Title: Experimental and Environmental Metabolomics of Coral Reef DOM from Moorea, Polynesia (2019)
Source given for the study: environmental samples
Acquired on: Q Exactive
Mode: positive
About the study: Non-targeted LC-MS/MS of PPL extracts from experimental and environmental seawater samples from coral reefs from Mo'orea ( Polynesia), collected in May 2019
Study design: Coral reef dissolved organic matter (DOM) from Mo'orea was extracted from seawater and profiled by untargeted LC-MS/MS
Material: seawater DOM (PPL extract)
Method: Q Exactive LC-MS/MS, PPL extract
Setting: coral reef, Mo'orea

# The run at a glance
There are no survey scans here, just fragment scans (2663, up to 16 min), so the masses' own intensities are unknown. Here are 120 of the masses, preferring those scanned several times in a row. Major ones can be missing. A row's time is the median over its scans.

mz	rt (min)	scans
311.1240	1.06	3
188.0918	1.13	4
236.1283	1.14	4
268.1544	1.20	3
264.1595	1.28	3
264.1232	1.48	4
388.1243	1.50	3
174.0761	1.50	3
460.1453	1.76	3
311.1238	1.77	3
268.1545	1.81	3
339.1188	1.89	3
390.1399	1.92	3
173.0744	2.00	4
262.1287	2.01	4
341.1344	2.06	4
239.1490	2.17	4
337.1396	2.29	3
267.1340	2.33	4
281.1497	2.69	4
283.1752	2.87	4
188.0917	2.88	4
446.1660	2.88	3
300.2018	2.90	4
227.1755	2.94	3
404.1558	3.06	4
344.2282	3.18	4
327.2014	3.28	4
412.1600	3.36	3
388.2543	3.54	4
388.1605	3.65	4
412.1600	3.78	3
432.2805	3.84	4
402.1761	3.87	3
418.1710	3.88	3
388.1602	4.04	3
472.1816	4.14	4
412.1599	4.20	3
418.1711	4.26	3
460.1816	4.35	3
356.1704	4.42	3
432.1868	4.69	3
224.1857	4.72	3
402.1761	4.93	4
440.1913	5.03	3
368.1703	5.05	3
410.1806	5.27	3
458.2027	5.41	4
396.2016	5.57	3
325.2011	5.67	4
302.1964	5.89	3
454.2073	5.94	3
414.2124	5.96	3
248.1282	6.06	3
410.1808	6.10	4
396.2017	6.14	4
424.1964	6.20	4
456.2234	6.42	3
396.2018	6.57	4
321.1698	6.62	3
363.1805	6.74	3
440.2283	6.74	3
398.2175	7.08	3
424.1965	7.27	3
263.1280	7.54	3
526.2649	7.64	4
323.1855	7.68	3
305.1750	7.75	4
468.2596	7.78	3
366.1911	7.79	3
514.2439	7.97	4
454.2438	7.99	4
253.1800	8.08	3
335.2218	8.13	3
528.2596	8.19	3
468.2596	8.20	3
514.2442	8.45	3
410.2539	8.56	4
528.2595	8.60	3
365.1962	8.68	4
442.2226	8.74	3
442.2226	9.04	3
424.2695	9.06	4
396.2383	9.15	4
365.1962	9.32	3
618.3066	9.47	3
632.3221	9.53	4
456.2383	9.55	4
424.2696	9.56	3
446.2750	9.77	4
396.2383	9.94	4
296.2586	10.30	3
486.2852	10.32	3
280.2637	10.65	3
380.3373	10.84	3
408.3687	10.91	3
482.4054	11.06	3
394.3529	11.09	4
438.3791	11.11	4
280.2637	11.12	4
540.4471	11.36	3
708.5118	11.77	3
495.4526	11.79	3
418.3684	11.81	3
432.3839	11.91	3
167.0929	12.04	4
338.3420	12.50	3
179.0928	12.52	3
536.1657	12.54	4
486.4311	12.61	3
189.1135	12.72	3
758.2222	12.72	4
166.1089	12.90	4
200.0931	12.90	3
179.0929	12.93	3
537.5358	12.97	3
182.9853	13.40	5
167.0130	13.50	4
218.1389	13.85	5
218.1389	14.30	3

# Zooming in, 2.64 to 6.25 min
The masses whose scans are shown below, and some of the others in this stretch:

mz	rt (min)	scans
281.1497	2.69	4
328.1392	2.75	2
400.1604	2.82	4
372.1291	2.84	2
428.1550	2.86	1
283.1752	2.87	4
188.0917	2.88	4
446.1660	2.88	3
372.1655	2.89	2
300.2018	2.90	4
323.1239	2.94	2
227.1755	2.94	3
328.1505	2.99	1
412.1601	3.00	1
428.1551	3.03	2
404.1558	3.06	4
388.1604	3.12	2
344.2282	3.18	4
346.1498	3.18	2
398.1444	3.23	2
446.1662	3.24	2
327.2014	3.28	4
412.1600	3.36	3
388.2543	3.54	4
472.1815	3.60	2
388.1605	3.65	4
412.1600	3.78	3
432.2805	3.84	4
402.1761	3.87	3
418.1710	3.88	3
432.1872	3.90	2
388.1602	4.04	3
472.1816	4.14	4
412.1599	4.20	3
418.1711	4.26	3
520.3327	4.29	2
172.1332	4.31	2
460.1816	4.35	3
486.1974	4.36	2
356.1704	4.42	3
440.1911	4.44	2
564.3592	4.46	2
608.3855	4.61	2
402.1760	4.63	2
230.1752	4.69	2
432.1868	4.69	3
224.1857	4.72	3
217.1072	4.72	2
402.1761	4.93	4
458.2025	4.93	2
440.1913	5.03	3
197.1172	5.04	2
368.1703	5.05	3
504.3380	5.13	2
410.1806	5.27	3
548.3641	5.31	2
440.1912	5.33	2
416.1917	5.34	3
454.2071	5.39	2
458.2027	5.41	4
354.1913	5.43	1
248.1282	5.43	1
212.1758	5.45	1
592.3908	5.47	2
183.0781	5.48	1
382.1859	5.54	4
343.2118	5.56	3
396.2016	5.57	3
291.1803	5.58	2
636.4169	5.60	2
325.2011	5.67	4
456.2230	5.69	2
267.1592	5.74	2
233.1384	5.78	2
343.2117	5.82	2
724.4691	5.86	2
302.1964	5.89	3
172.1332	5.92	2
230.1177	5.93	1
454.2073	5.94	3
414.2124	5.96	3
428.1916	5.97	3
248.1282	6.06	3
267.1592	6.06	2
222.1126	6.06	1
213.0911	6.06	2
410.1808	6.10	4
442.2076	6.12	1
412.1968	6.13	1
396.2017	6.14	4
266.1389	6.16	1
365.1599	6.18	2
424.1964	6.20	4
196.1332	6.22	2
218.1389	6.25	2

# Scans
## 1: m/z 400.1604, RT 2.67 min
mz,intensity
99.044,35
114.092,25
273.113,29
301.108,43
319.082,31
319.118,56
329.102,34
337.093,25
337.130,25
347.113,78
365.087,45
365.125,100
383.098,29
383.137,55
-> Composition C18H26NO9+; not identified further.
Peak formulas, by exact mass: 347.113 C18H19O7+ (loss of 2 H2O + NH3); 337.093 C16H17O8+; 329.102 C18H17O6+; 319.118 C17H19O6+; 319.082 C16H15O7+; 301.108 C17H17O5+; 273.113 C16H17O4+; 99.044 C5H7O2+

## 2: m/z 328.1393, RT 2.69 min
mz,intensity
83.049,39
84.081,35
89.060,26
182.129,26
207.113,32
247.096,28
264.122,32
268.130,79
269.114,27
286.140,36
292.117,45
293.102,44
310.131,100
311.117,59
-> Mass differences fit H2O + NH3 to 293.102, 2 H2O to 292.117. Low-mass fragments fit 89.060 C4H9O2+, 84.081 C5H10N+, 83.049 C5H7O+. Possible markers: 89.060 (polyethylene glycol unit), 84.081 (lysine or pipecolate immonium). No confident formula. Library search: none.

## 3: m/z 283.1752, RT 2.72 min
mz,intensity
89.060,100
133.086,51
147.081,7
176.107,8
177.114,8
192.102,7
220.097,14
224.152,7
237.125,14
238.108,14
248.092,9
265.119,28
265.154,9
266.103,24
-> Low-mass fragments fit 133.086 C6H13O3+, 89.060 C4H9O2+. Possible markers: 133.086 (polyethylene glycol unit), 89.060 (polyethylene glycol unit). Candidate ion formulas, none certain: C12H27O7+, score 0.14. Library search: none.

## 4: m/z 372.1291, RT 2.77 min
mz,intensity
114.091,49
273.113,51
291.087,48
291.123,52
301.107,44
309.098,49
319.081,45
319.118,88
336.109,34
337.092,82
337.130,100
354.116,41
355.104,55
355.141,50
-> Composition C16H22NO9+; not identified further.
Peak formulas, by exact mass: 337.092 C16H17O8+ (loss of H2O + NH3); 336.109 C16H18NO7+ (loss of 2 H2O); 319.081 C16H15O7+ (loss of 2 H2O + NH3); 309.098 C15H17O7+ (loss of CH5NO2); 291.087 C15H15O6+

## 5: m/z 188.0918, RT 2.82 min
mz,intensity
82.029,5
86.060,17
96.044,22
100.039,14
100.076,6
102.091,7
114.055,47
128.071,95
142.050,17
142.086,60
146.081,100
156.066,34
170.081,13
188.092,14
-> Likely formula C8H13NO4 ([M+H]+, ion C8H14NO4+). This scan alone may not settle the call.
Peak formulas, by exact mass: 188.092 C8H14NO4+ precursor; 170.081 C8H12NO3+ (loss of H2O); 156.066 C7H10NO3+ (loss of CH4O); 146.081 C6H12NO3+ (loss of C2H2O); 142.086 C7H12NO2+ (loss of CH2O2); 142.050 C6H8NO3+ (loss of C2H6O); 128.071 C6H10NO2+ (loss of C2H4O2); 114.055 C5H8NO2+ (loss of C3H6O2); 102.091 C5H12NO+ (loss of C3H2O3); 100.076 C5H10NO+ (loss of C3H4O3); 100.039 C4H6NO2+ (loss of C4H8O2); 96.044 C5H6NO+ (loss of C3H8O3); 86.060 C4H8NO+; 82.029 C4H4NO+
Possible structures for C8H13NO4 [M+H]+ (probability): methyl (2S,4R)-1-acetyl-4-hydroxypyrrolidine-2-carboxylate, COC(=O)C1CC(O)CN1C(C)=O (8%); methyl (Z)-2-acetamido-4-methoxybut-2-enoate, COCC=C(NC(C)=O)C(=O)OC (6%); not listed (86%)

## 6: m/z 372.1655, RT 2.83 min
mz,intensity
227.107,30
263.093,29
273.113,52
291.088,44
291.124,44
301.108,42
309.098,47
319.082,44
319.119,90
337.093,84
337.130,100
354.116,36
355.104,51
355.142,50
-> Likely formula C17H22O8 ([M+NH4]+, ion C17H26NO8+).

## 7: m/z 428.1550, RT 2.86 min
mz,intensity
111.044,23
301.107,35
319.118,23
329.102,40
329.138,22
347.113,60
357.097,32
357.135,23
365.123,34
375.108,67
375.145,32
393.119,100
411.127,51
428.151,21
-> Likely formula C19H22O10 ([M+NH4]+, ion C19H26NO10+).
Peak formulas, by exact mass: 428.151 C19H26NO10+ precursor; 393.119 C19H21O9+ (loss of H2O + NH3); 375.108 C19H19O8+ (loss of 2 H2O + NH3); 365.123 C18H21O8+ (loss of CH5NO2); 357.097 C19H17O7+; 347.113 C18H19O7+; 329.102 C18H17O6+; 319.118 C17H19O6+; 301.107 C17H17O5+; 111.044 C6H7O2+

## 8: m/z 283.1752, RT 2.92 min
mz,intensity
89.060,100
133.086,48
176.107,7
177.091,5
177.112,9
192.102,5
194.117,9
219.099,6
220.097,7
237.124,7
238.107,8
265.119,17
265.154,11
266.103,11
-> Tentatively Hexaethylene glycol, OCCOCCOCCOCCOCCOCCO (C12H26O7, [M+H]+). This scan alone may not settle the call.
Peak formulas, by exact mass: 177.112 C8H17O4+; 133.086 C6H13O3+; 89.060 C4H9O2+
Possible structures for C12H26O7 [M+H]+ (probability): Hexaethylene glycol, OCCOCCOCCOCCOCCOCCO (52%); not listed (48%)

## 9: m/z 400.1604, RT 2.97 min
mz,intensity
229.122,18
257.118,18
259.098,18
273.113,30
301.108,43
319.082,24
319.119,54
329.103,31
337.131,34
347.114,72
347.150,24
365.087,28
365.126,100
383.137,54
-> Likely formula C18H22O9 ([M+NH4]+, ion C18H26NO9+).

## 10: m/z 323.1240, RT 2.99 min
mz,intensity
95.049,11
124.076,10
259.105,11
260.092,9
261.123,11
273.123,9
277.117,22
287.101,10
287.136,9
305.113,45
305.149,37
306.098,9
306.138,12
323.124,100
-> Likely formula C15H18N2O6 ([M+H]+, ion C15H19N2O6+). This scan alone may not settle the call.
Peak formulas, by exact mass: 323.124 C15H19N2O6+ precursor; 306.098 C15H16NO6+ (loss of NH3); 305.113 C15H17N2O5+ (loss of H2O); 261.123 C14H17N2O3+ (loss of CH2O3); 260.092 C14H14NO4+ (loss of CH5NO2); 259.105 C11H17NO6+•; 124.076 C7H10NO+; 95.049 C6H7O+

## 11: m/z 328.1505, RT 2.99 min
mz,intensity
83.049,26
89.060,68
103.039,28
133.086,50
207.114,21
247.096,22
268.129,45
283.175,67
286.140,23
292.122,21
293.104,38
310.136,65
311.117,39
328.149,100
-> Ion formula probably C14H22N3O6+. This ion alone may not settle the call.
Peak formulas, by exact mass: 328.149 C14H22N3O6+ precursor; 286.140 C12H20N3O5+ (loss of C2H2O); 268.129 C12H18N3O4+ (loss of C2H4O2); 207.114 C11H15N2O2+; 133.086 C6H13O3+; 103.039 C4H7O3+; 89.060 C4H9O2+; 83.049 C5H7O+

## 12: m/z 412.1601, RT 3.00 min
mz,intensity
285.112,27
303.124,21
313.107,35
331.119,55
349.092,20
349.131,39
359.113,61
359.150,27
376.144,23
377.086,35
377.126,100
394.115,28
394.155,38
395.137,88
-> Likely formula C19H22O9 ([M+NH4]+, ion C19H26NO9+).
Peak formulas, by exact mass: 359.113 C19H19O7+ (loss of 2 H2O + NH3); 349.092 C17H17O8+; 331.119 C18H19O6+; 313.107 C18H17O5+; 303.124 C17H19O5+; 285.112 C17H17O4+

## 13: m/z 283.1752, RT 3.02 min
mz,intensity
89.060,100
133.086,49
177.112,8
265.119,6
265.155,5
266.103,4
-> [M+H]+ of C12H26O7, probably Hexaethylene glycol, OCCOCCOCCOCCOCCOCCO.
Peak formulas, by exact mass: 177.112 C8H17O4+ (piece *CCOCCOCCOCCO); 133.086 C6H13O3+ (piece *CCOCCOCCO); 89.060 C4H9O2+ (piece *CCOCCO)
Possible structures for C12H26O7 [M+H]+ (probability): Hexaethylene glycol, OCCOCCOCCOCCOCCOCCO (82%); not listed (18%)

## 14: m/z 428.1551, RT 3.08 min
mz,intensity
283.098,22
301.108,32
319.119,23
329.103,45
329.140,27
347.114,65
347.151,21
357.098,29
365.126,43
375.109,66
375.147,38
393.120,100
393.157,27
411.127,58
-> Likely formula C19H22O10 ([M+NH4]+, ion C19H26NO10+).

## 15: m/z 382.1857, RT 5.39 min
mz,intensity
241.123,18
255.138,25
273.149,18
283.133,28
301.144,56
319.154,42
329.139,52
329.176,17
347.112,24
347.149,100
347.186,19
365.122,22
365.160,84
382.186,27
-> Composition C19H28NO7+; not identified further.
Peak formulas, by exact mass: 382.186 C19H28NO7+ precursor; 365.160 C19H25O7+ (loss of NH3); 347.149 C19H23O6+ (loss of H2O + NH3); 329.139 C19H21O5+ (loss of 2 H2O + NH3); 319.154 C18H23O5+ (loss of CH5NO2); 301.144 C18H21O4+; 283.133 C18H19O3+; 273.149 C17H21O3+; 255.138 C17H19O2+; 241.123 C16H17O2+

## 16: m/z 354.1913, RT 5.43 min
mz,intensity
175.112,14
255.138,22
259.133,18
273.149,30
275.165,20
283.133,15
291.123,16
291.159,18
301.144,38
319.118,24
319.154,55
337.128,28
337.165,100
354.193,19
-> Composition C18H28NO6+; not identified further.
Peak formulas, by exact mass: 354.193 C18H28NO6+ precursor; 337.165 C18H25O6+ (loss of NH3); 319.154 C18H23O5+ (loss of H2O + NH3); 301.144 C18H21O4+ (loss of 2 H2O + NH3); 291.159 C17H23O4+ (loss of CH5NO2); 291.123 C16H19O5+; 283.133 C18H19O3+; 275.165 C17H23O3+ (loss of CH5NO3); 273.149 C17H21O3+; 259.133 C16H19O3+; 255.138 C17H19O2+; 175.112 C12H15O+

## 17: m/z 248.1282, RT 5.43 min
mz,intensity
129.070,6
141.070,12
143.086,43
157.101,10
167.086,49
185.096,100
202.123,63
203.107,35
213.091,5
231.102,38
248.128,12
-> Likely formula C14H17NO3 ([M+H]+, ion C14H18NO3+).
Peak formulas, by exact mass: 248.128 C14H18NO3+ precursor; 231.102 C14H15O3+ (loss of NH3); 213.091 C14H13O2+ (loss of H2O + NH3); 203.107 C13H15O2+ (loss of CH3NO); 202.123 C13H16NO+ (loss of CH2O2); 185.096 C13H13O+ (loss of CH5NO2); 167.086 C13H11+; 157.101 C12H13+ (loss of C2H5NO3); 143.086 C11H11+; 141.070 C11H9+; 129.070 C10H9+

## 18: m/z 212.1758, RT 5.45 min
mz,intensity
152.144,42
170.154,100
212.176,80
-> Likely formula C11H21N3O ([M+H]+, ion C11H22N3O+).
Peak formulas, by exact mass: 212.176 C11H22N3O+ precursor; 170.154 C10H20NO+ (loss of CH2N2); 152.144 C10H18N+ (loss of CH4N2O)

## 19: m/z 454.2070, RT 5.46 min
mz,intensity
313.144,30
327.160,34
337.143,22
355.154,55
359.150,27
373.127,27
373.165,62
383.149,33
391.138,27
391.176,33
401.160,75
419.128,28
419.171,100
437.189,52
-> Likely formula C22H28O9 ([M+NH4]+, ion C22H32NO9+). Likely class: Prenol lipids.
Peak formulas, by exact mass: 419.171 C22H27O8+ (loss of H2O + NH3); 401.160 C22H25O7+ (loss of 2 H2O + NH3); 391.176 C21H27O7+ (loss of CH5NO2); 391.138 C20H23O8+; 383.149 C22H23O6+; 373.165 C21H25O6+; 359.150 C20H23O6+; 355.154 C21H23O5+; 337.143 C21H21O4+; 327.160 C20H23O4+; 313.144 C19H21O4+

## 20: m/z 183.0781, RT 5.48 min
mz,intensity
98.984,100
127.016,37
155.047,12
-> C6H15O4P, seen as [M+H]+; assigned to Triethyl phosphate, CCOP(=O)(OCC)OCC. Likely class: Organic phosphoric acids and derivatives.
Peak formulas, by exact mass: 155.047 C4H12O4P+ (loss of C2H4); 127.016 C2H8O4P+ (loss of C4H8); 98.984 H4O4P+ (loss of C6H12)
Possible structures for C6H15O4P [M+H]+ (probability): Triethyl phosphate, CCOP(=O)(OCC)OCC (98%); not listed (2%)

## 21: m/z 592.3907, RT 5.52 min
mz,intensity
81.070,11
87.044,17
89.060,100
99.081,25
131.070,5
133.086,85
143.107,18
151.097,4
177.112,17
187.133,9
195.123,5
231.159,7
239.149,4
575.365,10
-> Likely formula C26H54O13 ([M+NH4]+, ion C26H58NO13+). Likely class: Organooxygen compounds.
Peak formulas, by exact mass: 575.365 C26H55O13+ (loss of NH3); 239.149 C10H23O6+; 231.159 C12H23O4+; 195.123 C8H19O5+; 187.133 C10H19O3+; 177.112 C8H17O4+; 151.097 C6H15O4+; 143.107 C8H15O2+; 133.086 C6H13O3+; 131.070 C6H11O3+; 99.081 C6H11O+; 89.060 C4H9O2+; 87.044 C4H7O2+; 81.070 C6H9+

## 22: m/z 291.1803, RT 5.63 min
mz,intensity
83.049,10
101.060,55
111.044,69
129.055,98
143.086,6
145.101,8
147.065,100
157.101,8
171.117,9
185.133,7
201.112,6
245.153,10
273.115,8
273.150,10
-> Likely formula C14H26O6 ([M+H]+, ion C14H27O6+).
Peak formulas, by exact mass: 201.112 C10H17O4+ (loss of C4H10O2); 171.117 C13H15+; 157.101 C12H13+; 147.065 C6H11O4+; 145.101 C11H13+; 143.086 C11H11+; 129.055 C6H9O3+; 111.044 C6H7O2+; 101.060 C5H9O2+; 83.049 C5H7O+

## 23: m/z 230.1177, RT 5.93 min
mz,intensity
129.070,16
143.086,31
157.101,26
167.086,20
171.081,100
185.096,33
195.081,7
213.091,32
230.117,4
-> Composition C14H16NO2+; not identified further.
Peak formulas, by exact mass: 230.117 C14H16NO2+ precursor; 213.091 C14H13O2+ (loss of NH3); 195.081 C14H11O+ (loss of H2O + NH3); 185.096 C13H13O+ (loss of CH3NO); 171.081 C12H11O+ (loss of C2H5NO); 167.086 C13H11+ (loss of CH5NO2); 157.101 C12H13+ (loss of C2H3NO2); 143.086 C11H11+ (loss of C3H5NO2); 129.070 C10H9+

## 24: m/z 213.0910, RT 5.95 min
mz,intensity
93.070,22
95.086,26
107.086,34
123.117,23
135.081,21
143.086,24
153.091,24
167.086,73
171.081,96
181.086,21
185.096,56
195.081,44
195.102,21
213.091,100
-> Composition C14H13O2+; not identified further.
Peak formulas, by exact mass: 213.091 C14H13O2+ precursor; 195.081 C14H11O+ (loss of H2O); 185.096 C13H13O+ (loss of CO); 171.081 C12H11O+ (loss of C2H2O); 167.086 C13H11+ (loss of CH2O2); 143.086 C11H11+ (loss of C3H2O2); 93.070 C7H9+

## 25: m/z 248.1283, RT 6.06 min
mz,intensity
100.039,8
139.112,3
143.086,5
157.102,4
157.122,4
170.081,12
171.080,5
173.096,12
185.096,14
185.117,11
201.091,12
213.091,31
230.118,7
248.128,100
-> Likely formula C14H17NO3 ([M+H]+, ion C14H18NO3+).
Peak formulas, by exact mass: 248.128 C14H18NO3+ precursor; 230.118 C14H16NO2+ (loss of H2O); 213.091 C14H13O2+ (loss of H2O + NH3); 201.091 C13H13O2+ (loss of CH5NO); 185.096 C13H13O+ (loss of CH5NO2); 173.096 C12H13O+ (loss of C2H5NO2); 171.080 C12H11O+ (loss of C2H7NO2); 170.081 C8H12NO3+ (loss of C6H6); 157.102 C12H13+ (loss of C2H5NO3); 143.086 C11H11+; 139.112 C9H15O+; 100.039 C4H6NO2+

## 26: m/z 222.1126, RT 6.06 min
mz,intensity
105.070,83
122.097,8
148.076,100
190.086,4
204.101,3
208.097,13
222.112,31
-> Likely formula C12H15NO3 ([M+H]+, ion C12H16NO3+). Likely class: Fatty Acyls.
Peak formulas, by exact mass: 222.112 C12H16NO3+ precursor; 208.097 C11H14NO3+ (loss of CH2); 148.076 C9H10NO+ (loss of C3H6O2); 122.097 C8H12N+; 105.070 C8H9+
Possible structures for C12H15NO3 [M+H]+ (probability): methyl 3-oxo-3-(2-phenylethylamino)propanoate, COC(=O)CC(=O)NCCc1ccccc1 (18%); O=C(O)CCC(=O)NCCc1ccccc1 (4%); not listed (78%)

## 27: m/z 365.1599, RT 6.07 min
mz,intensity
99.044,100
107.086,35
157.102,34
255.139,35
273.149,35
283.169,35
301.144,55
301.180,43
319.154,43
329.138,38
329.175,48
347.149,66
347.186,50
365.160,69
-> Composition C19H25O7+; not identified further.
Peak formulas, by exact mass: 365.160 C19H25O7+ precursor; 347.149 C19H23O6+ (loss of H2O); 329.138 C19H21O5+ (loss of 2 H2O); 319.154 C18H23O5+ (loss of CH2O2); 301.144 C18H21O4+ (loss of CH2O2 + H2O); 273.149 C17H21O3+ (loss of C2H4O4); 255.139 C17H19O2+; 157.102 C12H13+; 107.086 C8H11+; 99.044 C5H7O2+

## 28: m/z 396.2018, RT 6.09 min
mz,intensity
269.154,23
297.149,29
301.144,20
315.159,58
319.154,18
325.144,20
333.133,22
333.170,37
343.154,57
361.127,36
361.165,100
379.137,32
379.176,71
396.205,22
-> Likely formula C20H26O7 ([M+NH4]+, ion C20H30NO7+).
Peak formulas, by exact mass: 396.205 C20H30NO7+ precursor; 379.176 C20H27O7+ (loss of NH3); 361.165 C20H25O6+ (loss of H2O + NH3); 343.154 C20H23O5+ (loss of 2 H2O + NH3); 333.170 C19H25O5+ (loss of CH5NO2); 333.133 C18H21O6+; 325.144 C20H21O4+; 319.154 C18H23O5+ (loss of C2H7NO2); 315.159 C19H23O4+; 301.144 C18H21O4+; 297.149 C19H21O3+; 269.154 C18H21O2+

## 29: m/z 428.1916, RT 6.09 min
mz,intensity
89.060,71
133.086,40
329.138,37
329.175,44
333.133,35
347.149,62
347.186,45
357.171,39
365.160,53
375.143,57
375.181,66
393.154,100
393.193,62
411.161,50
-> Likely formula C20H26O9 ([M+NH4]+, ion C20H30NO9+).
Peak formulas, by exact mass: 393.154 C20H25O8+ (loss of H2O + NH3); 365.160 C19H25O7+ (loss of CH5NO2); 347.149 C19H23O6+; 333.133 C18H21O6+; 329.138 C19H21O5+; 133.086 C6H13O3+; 89.060 C4H9O2+

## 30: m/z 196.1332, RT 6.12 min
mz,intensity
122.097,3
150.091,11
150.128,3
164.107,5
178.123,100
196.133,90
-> Composition C11H18NO2+; not identified further.
Peak formulas, by exact mass: 196.133 C11H18NO2+ precursor; 178.123 C11H16NO+ (loss of H2O); 164.107 C10H14NO+ (loss of CH4O); 150.091 C9H12NO+ (loss of C2H6O)

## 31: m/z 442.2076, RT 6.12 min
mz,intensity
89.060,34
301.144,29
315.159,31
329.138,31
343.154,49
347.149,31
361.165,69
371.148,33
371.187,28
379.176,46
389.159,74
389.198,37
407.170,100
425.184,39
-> Likely formula C21H28O9 ([M+NH4]+, ion C21H32NO9+).
Peak formulas, by exact mass: 407.170 C21H27O8+ (loss of H2O + NH3); 389.159 C21H25O7+ (loss of 2 H2O + NH3); 379.176 C20H27O7+ (loss of CH5NO2); 371.148 C21H23O6+; 361.165 C20H25O6+; 347.149 C19H23O6+; 343.154 C20H23O5+; 329.138 C19H21O5+; 315.159 C19H23O4+; 301.144 C18H21O4+; 89.060 C4H9O2+

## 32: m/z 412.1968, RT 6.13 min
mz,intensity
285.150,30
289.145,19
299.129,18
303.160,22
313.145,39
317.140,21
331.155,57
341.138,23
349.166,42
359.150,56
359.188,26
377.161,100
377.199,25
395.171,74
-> Likely formula C20H26O8 ([M+NH4]+, ion C20H30NO8+).
Peak formulas, by exact mass: 395.171 C20H27O8+ (loss of NH3); 377.161 C20H25O7+ (loss of H2O + NH3); 359.150 C20H23O6+ (loss of 2 H2O + NH3); 349.166 C19H25O6+ (loss of CH5NO2); 341.138 C20H21O5+; 331.155 C19H23O5+; 317.140 C18H21O5+; 313.145 C19H21O4+; 303.160 C18H23O4+; 299.129 C18H19O4+; 289.145 C17H21O4+; 285.150 C18H21O3+

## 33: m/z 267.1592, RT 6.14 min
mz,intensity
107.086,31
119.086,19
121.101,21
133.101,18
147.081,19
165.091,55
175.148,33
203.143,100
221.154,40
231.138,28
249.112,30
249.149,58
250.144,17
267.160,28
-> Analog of parthenolide (C=C1C(=O)OC2C1CCC(C)=CCCC1(C)OC21); mass difference +18.0106, +H2O. That gives C15H23O4+. The scaffold is a hypothesis.
Peak formulas, by exact mass: 267.160 C15H23O4+ precursor; 249.149 C15H21O3+ (loss of H2O); 231.138 C15H19O2+ (loss of 2 H2O); 221.154 C14H21O2+ (loss of CH2O2); 203.143 C14H19O+ (loss of CH2O2 + H2O); 175.148 C13H19+ (loss of C2H4O4); 165.091 C10H13O2+; 147.081 C10H11O+; 133.101 C10H13+; 121.101 C9H13+; 119.086 C9H11+; 107.086 C8H11+

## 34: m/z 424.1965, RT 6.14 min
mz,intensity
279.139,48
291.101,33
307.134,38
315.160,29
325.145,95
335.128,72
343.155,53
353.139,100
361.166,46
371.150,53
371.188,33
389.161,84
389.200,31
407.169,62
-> Likely formula C21H26O8 ([M+NH4]+, ion C21H30NO8+).
Peak formulas, by exact mass: 407.169 C21H27O8+ (loss of NH3); 389.161 C21H25O7+ (loss of H2O + NH3); 371.150 C21H23O6+ (loss of 2 H2O + NH3); 361.166 C20H25O6+ (loss of CH5NO2); 353.139 C21H21O5+; 343.155 C20H23O5+; 335.128 C21H19O4+; 325.145 C20H21O4+; 307.134 C20H19O3+; 291.101 C19H15O3+; 279.139 C19H19O2+

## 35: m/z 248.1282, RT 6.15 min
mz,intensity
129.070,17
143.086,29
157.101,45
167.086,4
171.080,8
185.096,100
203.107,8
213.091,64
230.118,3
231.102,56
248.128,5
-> Composition C14H18NO3+; not identified further.
Peak formulas, by exact mass: 248.128 C14H18NO3+ precursor; 231.102 C14H15O3+ (loss of NH3); 213.091 C14H13O2+ (loss of H2O + NH3); 203.107 C13H15O2+ (loss of CH3NO); 185.096 C13H13O+ (loss of CH5NO2); 171.080 C12H11O+ (loss of C2H7NO2); 167.086 C13H11+; 157.101 C12H13+ (loss of C2H5NO3); 143.086 C11H11+; 129.070 C10H9+

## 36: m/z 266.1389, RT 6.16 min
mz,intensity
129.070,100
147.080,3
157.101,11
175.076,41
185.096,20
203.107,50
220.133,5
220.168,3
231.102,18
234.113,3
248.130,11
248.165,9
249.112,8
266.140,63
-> Composition C14H20NO4+; not identified further.
Peak formulas, by exact mass: 266.140 C14H20NO4+ precursor; 249.112 C14H17O4+ (loss of NH3); 231.102 C14H15O3+ (loss of H2O + NH3); 220.133 C13H18NO2+ (loss of CH2O2); 203.107 C13H15O2+ (loss of CH5NO2); 185.096 C13H13O+; 175.076 C11H11O2+ (loss of C3H9NO2); 157.101 C12H13+; 129.070 C10H9+

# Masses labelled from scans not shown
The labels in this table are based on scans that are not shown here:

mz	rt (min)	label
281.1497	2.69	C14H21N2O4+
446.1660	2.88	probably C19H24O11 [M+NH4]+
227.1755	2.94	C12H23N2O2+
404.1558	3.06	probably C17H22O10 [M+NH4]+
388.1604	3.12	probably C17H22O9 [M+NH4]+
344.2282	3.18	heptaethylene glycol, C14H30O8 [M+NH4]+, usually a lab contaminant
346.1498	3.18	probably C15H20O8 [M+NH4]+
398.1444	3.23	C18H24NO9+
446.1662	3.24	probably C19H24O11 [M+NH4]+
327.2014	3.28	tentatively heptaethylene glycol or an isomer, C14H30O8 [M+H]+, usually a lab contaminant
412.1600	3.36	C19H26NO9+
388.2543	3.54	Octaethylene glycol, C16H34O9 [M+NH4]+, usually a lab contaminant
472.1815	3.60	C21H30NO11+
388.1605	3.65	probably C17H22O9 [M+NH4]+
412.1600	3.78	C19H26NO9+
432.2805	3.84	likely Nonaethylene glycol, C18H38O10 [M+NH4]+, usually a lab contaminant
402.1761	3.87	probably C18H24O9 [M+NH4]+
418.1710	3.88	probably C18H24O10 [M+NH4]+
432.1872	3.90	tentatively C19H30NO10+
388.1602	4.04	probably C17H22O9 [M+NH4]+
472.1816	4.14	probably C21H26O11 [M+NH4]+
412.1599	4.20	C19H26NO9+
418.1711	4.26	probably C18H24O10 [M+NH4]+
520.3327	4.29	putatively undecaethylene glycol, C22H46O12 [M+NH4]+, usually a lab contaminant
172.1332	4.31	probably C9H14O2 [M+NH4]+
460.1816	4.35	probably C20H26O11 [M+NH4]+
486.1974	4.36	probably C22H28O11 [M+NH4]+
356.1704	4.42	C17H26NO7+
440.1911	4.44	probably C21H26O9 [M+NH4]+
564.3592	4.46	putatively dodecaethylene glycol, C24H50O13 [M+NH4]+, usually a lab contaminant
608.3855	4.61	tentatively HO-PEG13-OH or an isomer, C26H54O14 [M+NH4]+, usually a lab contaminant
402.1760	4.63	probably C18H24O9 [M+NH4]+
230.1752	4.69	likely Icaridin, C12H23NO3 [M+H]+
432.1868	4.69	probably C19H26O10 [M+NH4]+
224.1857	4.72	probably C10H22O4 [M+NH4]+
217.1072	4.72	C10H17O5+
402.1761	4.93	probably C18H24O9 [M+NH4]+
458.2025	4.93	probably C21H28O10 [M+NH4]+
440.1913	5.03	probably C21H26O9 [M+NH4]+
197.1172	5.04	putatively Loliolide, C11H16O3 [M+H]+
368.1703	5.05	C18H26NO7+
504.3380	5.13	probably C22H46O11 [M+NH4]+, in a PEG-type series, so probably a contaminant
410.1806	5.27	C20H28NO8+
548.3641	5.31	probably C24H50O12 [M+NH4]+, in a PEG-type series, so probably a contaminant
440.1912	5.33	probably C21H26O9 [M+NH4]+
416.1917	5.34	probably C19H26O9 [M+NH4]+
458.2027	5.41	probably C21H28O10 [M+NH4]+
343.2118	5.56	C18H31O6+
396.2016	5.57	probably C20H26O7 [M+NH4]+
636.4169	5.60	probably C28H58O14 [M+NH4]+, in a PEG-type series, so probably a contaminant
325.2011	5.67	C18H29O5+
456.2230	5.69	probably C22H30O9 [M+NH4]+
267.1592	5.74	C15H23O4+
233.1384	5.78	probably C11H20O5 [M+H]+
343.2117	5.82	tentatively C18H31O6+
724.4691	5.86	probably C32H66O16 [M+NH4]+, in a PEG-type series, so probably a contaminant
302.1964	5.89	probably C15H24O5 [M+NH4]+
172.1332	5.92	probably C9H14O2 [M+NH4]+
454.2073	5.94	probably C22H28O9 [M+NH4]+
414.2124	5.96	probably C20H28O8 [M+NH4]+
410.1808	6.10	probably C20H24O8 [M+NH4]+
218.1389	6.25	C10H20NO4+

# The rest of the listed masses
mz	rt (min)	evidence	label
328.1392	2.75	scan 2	not assigned
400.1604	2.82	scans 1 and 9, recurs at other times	probably C18H22O9 [M+NH4]+ (perhaps background, or a peak's tail)
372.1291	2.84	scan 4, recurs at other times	C16H22NO9+ (perhaps background, or a peak's tail)
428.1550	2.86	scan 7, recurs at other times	probably C19H22O10 [M+NH4]+ (perhaps background, or a peak's tail)
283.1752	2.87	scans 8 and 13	likely Hexaethylene glycol, C12H26O7 [M+H]+, usually a lab contaminant
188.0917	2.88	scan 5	probably C8H13NO4 [M+H]+
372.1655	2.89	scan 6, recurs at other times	probably C17H22O8 [M+NH4]+ (perhaps background, or a peak's tail)
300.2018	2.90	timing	probably [M+NH4]+ of the molecule that gives 283.1752 (likely Hexaethylene glycol), usually a lab contaminant
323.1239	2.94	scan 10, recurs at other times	probably C15H18N2O6 [M+H]+ (perhaps background, or a peak's tail)
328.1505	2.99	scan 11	tentatively C14H22N3O6+
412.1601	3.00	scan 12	probably C19H22O9 [M+NH4]+
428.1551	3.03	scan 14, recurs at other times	probably C19H22O10 [M+NH4]+ (perhaps background, or a peak's tail)
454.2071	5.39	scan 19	probably C22H28O9 [M+NH4]+
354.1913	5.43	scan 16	C18H28NO6+
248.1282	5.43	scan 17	probably C14H17NO3 [M+H]+
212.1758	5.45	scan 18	probably C11H21N3O [M+H]+
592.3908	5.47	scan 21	probably C26H54O13 [M+NH4]+, in a PEG-type series, so probably a contaminant
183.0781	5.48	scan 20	Triethyl phosphate, C6H15O4P [M+H]+, usually a lab contaminant
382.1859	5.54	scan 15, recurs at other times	C19H28NO7+ (perhaps background, or a peak's tail)
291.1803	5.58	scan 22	probably C14H26O6 [M+H]+
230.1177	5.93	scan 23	C14H16NO2+
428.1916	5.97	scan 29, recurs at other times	probably C20H26O9 [M+NH4]+ (perhaps background, or a peak's tail)
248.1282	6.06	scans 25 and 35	probably C14H17NO3 [M+H]+
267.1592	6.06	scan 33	C15H23O4+
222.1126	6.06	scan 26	probably C12H15NO3 [M+H]+
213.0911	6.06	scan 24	C14H13O2+
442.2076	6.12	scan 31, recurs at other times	probably C21H28O9 [M+NH4]+ (perhaps background, or a peak's tail)
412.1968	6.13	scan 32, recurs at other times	probably C20H26O8 [M+NH4]+ (perhaps background, or a peak's tail)
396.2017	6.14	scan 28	probably C20H26O7 [M+NH4]+
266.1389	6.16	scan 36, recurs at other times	C14H20NO4+ (perhaps background, or a peak's tail)
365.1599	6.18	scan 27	C19H25O7+
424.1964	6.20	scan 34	probably C21H26O8 [M+NH4]+
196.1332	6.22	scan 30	C11H18NO2+

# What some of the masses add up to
- At 2.87 min, 2 masses probably come from one molecule, likely Hexaethylene glycol (C12H26O7), usually a lab contaminant: 283.1752 [M+H]+ and 300.2018 [M+NH4]+.